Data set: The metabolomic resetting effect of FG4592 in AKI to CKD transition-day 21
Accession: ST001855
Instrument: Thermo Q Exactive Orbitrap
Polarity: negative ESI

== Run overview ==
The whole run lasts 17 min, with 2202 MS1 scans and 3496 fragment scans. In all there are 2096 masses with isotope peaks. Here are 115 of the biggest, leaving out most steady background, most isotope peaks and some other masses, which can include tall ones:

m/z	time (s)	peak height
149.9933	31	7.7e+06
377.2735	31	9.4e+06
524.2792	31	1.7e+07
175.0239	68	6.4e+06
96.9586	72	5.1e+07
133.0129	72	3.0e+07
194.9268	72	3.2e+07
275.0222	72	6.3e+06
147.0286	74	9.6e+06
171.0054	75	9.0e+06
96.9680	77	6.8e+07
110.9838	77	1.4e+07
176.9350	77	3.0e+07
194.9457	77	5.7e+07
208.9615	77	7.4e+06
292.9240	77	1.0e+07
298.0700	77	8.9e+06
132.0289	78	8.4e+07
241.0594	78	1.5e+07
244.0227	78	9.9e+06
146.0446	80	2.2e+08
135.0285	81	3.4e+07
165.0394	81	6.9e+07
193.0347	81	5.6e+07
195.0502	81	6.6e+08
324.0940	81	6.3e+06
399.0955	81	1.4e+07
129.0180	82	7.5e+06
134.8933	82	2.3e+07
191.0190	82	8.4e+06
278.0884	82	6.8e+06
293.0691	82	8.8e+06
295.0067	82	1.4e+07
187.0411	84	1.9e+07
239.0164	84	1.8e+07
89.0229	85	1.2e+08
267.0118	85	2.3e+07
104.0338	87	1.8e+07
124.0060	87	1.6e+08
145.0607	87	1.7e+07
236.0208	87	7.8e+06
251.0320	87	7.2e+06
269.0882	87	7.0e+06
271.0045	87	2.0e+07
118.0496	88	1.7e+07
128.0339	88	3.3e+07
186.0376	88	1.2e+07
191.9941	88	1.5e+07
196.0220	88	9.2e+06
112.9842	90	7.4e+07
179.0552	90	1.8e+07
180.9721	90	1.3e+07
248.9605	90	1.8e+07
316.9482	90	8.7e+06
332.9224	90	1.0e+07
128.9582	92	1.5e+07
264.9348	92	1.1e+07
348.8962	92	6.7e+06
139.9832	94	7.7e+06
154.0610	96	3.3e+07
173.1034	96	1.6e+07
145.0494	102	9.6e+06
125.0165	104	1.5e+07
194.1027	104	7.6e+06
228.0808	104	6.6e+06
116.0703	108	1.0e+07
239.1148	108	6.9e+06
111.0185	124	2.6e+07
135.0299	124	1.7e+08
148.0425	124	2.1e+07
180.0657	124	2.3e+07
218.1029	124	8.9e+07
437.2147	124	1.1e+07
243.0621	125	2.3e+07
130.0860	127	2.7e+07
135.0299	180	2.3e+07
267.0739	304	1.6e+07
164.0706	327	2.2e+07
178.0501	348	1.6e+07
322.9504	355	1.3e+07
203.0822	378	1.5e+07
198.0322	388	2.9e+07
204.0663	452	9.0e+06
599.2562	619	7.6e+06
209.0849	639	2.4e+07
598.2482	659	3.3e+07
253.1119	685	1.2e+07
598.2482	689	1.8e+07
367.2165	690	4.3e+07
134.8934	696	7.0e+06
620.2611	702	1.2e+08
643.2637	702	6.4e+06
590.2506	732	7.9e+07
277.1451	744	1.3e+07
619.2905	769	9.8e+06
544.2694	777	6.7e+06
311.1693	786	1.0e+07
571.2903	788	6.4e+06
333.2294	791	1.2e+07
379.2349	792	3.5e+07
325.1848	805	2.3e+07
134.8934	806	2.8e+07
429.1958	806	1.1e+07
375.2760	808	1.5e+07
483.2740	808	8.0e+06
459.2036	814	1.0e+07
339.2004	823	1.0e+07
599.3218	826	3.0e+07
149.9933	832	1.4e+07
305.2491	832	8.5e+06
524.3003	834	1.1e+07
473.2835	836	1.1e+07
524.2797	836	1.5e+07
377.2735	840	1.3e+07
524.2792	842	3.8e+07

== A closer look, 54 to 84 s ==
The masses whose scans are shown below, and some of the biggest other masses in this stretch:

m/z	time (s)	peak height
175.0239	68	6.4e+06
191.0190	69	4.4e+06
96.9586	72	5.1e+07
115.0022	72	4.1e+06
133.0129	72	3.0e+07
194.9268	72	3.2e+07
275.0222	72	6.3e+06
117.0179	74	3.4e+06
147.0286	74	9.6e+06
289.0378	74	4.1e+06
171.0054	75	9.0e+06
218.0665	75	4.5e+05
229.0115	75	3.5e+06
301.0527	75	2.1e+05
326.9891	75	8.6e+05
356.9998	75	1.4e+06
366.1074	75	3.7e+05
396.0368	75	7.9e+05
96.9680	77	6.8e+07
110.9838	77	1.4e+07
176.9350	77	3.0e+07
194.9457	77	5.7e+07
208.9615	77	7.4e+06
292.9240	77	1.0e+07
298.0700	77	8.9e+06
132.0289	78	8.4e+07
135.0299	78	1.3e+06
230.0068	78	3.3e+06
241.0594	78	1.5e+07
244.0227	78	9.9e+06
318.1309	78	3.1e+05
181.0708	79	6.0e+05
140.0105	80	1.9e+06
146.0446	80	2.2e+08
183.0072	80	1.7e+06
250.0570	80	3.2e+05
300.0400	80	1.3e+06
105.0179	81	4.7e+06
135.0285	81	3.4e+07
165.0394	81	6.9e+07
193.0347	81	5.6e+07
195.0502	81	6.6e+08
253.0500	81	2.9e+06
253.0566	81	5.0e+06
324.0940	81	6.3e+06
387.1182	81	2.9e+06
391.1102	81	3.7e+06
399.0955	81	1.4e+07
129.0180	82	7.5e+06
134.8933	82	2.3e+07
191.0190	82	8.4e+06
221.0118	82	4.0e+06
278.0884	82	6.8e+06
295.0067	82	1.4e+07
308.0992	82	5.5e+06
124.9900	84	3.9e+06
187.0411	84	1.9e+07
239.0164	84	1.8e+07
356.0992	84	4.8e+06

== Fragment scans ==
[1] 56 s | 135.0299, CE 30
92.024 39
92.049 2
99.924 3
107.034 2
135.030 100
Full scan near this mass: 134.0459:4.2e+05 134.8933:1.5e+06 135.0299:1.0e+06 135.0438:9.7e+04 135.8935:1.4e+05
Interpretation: The ion is C5H3N4O-. A better scan would help confirm this. Confidence 0.90. The spectrum may be mixed.
Assigned peaks:
92.024 C4H2N3- loss of HNCO
107.034 C4H3N4- loss of CO
135.030 C5H3N4O- (precursor)

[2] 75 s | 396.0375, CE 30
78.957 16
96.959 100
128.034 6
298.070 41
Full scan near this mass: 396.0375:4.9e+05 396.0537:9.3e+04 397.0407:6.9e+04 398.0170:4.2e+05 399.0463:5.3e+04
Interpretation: Formula candidates: C16H16NO7P2- 0.21.

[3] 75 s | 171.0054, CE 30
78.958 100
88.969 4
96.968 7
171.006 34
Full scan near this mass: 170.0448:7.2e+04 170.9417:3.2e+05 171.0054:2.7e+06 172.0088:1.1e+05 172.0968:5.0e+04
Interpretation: Ion C3H8O6P-, likely [M-H]- of C3H9O6P; structure open. Confidence 0.97.
Assigned peaks:
78.958 O3P- loss of C3H8O3
96.968 H2O4P- loss of C3H6O2
171.006 C3H8O6P- (precursor)
Chance of each structure for C3H9O6P [M-H]-:
Glycerol 3-phosphate, O=P(O)(O)OCC(O)CO, p=0.14
Glycerol 2-phosphate, O=P(O)(O)OC(CO)CO, p=0.06
1,1-dihydroxypropan-2-yl dihydrogen phosphate, CC(OP(=O)(O)O)C(O)O, p=0.05
none of these, p=0.75

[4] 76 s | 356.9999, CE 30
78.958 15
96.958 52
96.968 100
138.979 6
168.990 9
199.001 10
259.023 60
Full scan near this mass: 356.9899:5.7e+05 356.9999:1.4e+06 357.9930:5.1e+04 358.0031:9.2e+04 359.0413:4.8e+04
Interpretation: The ion is C6H15O13P2-. Confidence 0.99.
Assigned peaks:
78.958 O3P-
96.968 H2O4P-
138.979 C2H4O5P-
168.990 C3H6O6P-
199.001 C4H8O7P-
259.023 C6H12O9P- loss of H3PO4

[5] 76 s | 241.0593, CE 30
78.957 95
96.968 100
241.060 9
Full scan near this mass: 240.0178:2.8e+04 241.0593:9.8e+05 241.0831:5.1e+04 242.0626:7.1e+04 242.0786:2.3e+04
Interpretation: Ion C6H14N2O6P-, likely [M-H]- of C6H15N2O6P; structure open. Confidence 0.96.
Assigned peaks:
78.957 O3P-
96.968 H2O4P-
241.060 C6H14N2O6P- (precursor)
Chance of each structure for C6H15N2O6P [M-H]-:
NCCCNC(COP(=O)(O)O)C(=O)O (in silico), p=0.06
5-phosphonooxy-lysine, NCC(CCC(N)C(=O)O)OP(=O)(O)O, p=0.05
none of these, p=0.89

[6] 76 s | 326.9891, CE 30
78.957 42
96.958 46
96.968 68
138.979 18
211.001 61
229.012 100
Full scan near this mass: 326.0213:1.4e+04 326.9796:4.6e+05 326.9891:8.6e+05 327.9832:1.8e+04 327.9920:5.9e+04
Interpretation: The ion is C5H13O12P2-. Confidence 0.99.
Assigned peaks:
78.957 O3P-
96.968 H2O4P-
138.979 C2H4O5P-
229.012 C5H10O8P- loss of H3PO4

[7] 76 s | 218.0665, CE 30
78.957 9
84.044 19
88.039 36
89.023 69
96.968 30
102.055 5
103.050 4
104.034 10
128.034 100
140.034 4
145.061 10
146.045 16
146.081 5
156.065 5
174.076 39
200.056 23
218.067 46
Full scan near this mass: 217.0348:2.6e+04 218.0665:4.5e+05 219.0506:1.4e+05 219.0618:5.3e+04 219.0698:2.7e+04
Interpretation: The ion is C8H12NO6-. Confidence 0.98.
Assigned peaks:
84.044 C4H6NO-
88.039 C3H6NO2-
89.023 C3H5O3-
102.055 C4H8NO2-
104.034 C3H6NO3-
128.034 C5H6NO3- loss of C3H6O3
140.034 C6H6NO3- loss of C2H6O3
146.045 C5H8NO4- loss of C3H4O2
146.081 C6H12NO3- loss of C2O3
156.065 C7H10NO3- loss of CH2O3
174.076 C7H12NO4- loss of CO2
200.056 C8H10NO5- loss of H2O
218.067 C8H12NO6- (precursor)

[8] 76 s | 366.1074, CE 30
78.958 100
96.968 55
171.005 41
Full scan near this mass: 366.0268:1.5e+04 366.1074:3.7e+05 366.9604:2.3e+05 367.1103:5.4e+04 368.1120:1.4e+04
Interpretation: Formula candidates: C17H21NO6P- 0.27.

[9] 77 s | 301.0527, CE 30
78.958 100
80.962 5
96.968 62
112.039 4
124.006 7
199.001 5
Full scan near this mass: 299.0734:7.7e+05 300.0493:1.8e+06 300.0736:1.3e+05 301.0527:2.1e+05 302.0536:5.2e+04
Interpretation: Likely inorganic or metal-containing ion. Confidence 0.65.

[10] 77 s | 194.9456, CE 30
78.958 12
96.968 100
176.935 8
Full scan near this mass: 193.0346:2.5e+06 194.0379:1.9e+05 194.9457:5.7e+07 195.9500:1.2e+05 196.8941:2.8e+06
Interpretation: Likely inorganic or metal-containing ion. Confidence 0.80.

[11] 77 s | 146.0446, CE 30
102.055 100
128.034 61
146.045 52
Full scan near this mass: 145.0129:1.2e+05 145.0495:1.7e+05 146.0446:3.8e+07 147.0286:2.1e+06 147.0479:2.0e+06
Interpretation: The ion is C5H8NO4-. Confidence 1.00. Likely class: Carboxylic acids and derivatives.
Assigned peaks:
102.055 C4H8NO2- loss of CO2
128.034 C5H6NO3- loss of H2O
146.045 C5H8NO4- (precursor)

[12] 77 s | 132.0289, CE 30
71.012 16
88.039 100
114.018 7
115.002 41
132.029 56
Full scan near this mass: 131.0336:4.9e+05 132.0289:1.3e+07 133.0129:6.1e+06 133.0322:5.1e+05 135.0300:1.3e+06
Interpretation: The ion is C4H6NO4-. Confidence 0.92.
Assigned peaks:
71.012 C3H3O2- loss of CH3NO2
88.039 C3H6NO2- loss of CO2
114.018 C4H4NO3- loss of H2O
115.002 C4H3O4- loss of NH3
132.029 C4H6NO4- (precursor)

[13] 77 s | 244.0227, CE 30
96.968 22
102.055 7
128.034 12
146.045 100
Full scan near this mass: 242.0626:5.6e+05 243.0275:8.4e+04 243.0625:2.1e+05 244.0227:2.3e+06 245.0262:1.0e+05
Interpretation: Ion formula probably C5H11NO8P-. Confidence 0.72. Likely class: Carboxylic acids and derivatives.
Assigned peaks:
96.968 H2O4P-
102.055 C4H8NO2-
128.034 C5H6NO3-
146.045 C5H8NO4- loss of H3PO4

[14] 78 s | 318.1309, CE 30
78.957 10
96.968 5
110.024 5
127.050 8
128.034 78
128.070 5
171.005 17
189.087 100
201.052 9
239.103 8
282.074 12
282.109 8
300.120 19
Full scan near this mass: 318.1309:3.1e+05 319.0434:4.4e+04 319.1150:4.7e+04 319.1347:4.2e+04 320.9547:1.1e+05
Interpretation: The ion is C12H20N3O7-. Confidence 1.00. Likely class: Carboxylic acids and derivatives.
Assigned peaks:
110.024 C5H4NO2-
127.050 C5H7N2O2-
128.034 C5H6NO3-
128.070 C6H10NO2-
189.087 C7H13N2O4-
201.052 C7H9N2O5-
239.103 C11H15N2O4- loss of CH5NO3
282.109 C12H16N3O5- loss of 2 H2O
300.120 C12H18N3O6- loss of H2O

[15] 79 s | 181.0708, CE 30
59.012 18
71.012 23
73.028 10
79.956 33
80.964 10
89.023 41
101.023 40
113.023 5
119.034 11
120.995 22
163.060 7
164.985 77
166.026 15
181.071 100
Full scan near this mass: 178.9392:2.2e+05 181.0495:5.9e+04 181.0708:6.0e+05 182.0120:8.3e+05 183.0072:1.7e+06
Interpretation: [M-H]- of C6H14O6; a weak lead is Mannitol, OCC(O)C(O)C(O)C(O)CO or something close to it.

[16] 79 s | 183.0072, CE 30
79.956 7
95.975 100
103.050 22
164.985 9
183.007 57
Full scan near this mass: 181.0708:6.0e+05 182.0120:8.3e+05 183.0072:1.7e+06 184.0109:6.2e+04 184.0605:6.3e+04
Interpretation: Tentatively 2-amino-3-(sulfoamino)propanoic acid, NC(CNS(=O)(=O)O)C(=O)O (C3H8N2O5S, [M-H]-). Confidence 0.61. Likely class: Carboxylic acids and derivatives.
Assigned peaks:
103.050 C3H7N2O2- loss of SO3
183.007 C3H7N2O5S- (precursor)
Chance of each structure for C3H8N2O5S [M-H]-:
2-amino-3-(sulfoamino)propanoic acid, NC(CNS(=O)(=O)O)C(=O)O, p=0.61
none of these, p=0.39

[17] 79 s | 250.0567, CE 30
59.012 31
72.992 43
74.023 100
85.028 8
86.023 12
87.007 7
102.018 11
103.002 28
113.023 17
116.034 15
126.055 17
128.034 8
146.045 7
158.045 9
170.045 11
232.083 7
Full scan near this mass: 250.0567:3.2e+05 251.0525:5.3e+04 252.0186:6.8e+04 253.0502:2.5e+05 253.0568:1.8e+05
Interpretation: Precursor loses C6H8O6 to 74.023. Formula candidates: C8H12NO8- 0.75. Top candidate: [M-H]- of C8H13NO8. Under C8H12NO8-: fragments: 170.045 C7H8NO4-, 158.045 C6H8NO4-, 146.045 C5H8NO4-, 128.034 C5H6NO3-, 126.055 C6H8NO2-, 116.034 C4H6NO3-, 113.023 C5H5O3-, 103.002 C3H3O4-, 102.018 C3H4NO3-, 87.007 C3H3O3-, 86.023 C3H4NO2-, 85.028 C4H5O2-, 74.023 C2H4NO2-, 72.992 C2HO3-, 59.012 C2H3O2-.

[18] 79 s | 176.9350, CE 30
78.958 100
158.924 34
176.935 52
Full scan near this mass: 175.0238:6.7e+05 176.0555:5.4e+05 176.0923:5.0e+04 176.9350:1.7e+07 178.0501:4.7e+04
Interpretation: Precursor loses H2O to 158.924, H3PO4 to 78.958.

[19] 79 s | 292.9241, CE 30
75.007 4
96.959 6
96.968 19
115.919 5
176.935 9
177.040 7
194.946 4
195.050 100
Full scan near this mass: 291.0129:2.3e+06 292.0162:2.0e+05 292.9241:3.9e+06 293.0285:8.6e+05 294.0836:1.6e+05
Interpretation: Likely inorganic or metal-containing ion. A better scan would help confirm this. Confidence 0.78.

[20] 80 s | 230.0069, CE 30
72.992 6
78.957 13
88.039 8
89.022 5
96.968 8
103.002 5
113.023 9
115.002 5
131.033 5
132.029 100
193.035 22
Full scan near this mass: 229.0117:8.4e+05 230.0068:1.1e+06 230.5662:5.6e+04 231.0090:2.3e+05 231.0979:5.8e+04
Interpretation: Precursor loses H3PO4 to 132.029. Small ions: 103.002 C3H3O4-, 88.039 C3H6NO2-, 72.992 C2HO3-.

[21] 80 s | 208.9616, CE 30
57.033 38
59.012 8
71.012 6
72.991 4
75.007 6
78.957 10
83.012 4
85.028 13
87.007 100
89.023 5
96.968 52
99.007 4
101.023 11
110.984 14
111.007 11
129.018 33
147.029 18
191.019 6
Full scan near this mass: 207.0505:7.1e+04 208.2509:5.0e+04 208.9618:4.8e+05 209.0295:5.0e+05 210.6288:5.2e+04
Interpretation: Likely inorganic or metal-containing ion. A better scan would help confirm this. Confidence 0.78. The spectrum may be mixed.

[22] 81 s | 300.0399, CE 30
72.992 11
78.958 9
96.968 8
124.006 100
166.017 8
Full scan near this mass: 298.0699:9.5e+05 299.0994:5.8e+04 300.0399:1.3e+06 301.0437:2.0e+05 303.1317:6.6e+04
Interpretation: Precursor loses C6H8O6 to 124.006. Small ions: 72.992 C2HO3-.

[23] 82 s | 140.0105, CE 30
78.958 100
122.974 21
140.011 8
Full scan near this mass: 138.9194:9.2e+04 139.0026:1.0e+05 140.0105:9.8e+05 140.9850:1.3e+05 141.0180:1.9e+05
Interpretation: Likely Ethanolamine phosphate, NCCOP(=O)(O)O (C2H8NO4P, [M-H]-). Confidence 0.86. Likely class: Organic phosphoric acids and derivatives.
Assigned peaks:
78.958 O3P- metaphosphate
140.011 C2H7NO4P- (precursor)
Chance of each structure for C2H8NO4P [M-H]-:
Ethanolamine phosphate, NCCOP(=O)(O)O, p=0.86
none of these, p=0.14

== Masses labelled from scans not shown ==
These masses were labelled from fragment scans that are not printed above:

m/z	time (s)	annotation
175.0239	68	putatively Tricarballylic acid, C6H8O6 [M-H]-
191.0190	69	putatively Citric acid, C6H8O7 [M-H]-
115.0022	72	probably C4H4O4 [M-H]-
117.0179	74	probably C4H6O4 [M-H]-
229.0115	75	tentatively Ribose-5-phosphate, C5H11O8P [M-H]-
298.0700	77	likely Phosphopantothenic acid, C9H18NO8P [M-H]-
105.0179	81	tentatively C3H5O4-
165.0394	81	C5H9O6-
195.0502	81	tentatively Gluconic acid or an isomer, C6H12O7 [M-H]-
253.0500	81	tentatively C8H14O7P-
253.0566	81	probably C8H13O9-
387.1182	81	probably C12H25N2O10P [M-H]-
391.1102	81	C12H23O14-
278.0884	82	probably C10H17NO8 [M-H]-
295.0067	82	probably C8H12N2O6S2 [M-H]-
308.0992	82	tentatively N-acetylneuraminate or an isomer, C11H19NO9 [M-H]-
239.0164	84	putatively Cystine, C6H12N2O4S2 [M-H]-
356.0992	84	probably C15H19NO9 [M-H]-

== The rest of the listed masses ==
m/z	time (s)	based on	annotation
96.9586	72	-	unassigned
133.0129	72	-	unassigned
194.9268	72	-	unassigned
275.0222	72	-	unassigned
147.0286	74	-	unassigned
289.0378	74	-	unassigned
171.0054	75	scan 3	probably C3H9O6P [M-H]-
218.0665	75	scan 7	C8H12NO6-
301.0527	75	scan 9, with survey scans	probably an isotope peak of 300.0493
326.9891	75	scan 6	C5H13O12P2-
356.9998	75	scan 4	C6H15O13P2-
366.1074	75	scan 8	unassigned
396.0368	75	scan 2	unassigned
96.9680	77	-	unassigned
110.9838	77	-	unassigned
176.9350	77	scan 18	unassigned
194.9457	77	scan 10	probably an inorganic or metal-containing ion
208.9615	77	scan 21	probably an inorganic or metal-containing ion
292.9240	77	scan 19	probably an inorganic or metal-containing ion
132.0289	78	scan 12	C4H6NO4-
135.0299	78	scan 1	probably C5H3N4O- (the spectrum may be mixed)
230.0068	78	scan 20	unassigned
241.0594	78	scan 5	probably C6H15N2O6P [M-H]-
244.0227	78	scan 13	tentatively C5H11NO8P-
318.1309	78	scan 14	C12H20N3O7-
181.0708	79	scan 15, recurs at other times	tentatively Mannitol or an isomer, C6H14O6 [M-H]- (perhaps background, or a peak's tail)
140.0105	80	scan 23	likely Ethanolamine phosphate, C2H8NO4P [M-H]-
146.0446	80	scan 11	C5H8NO4-
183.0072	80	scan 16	tentatively 2-amino-3-(sulfoamino)propanoic acid, C3H8N2O5S [M-H]-
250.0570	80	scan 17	unassigned
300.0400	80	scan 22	unassigned
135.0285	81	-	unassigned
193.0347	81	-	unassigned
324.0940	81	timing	probably [M+HCOO]- of the molecule that gives 278.0884 (C10H17NO8)
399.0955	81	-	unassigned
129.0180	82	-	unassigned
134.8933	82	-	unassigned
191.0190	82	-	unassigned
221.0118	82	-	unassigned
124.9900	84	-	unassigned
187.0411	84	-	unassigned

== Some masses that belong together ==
- At 82 s, 2 masses probably come from one molecule, C10H17NO8: 278.0884 [M-H]- and 324.0940 [M+HCOO]-.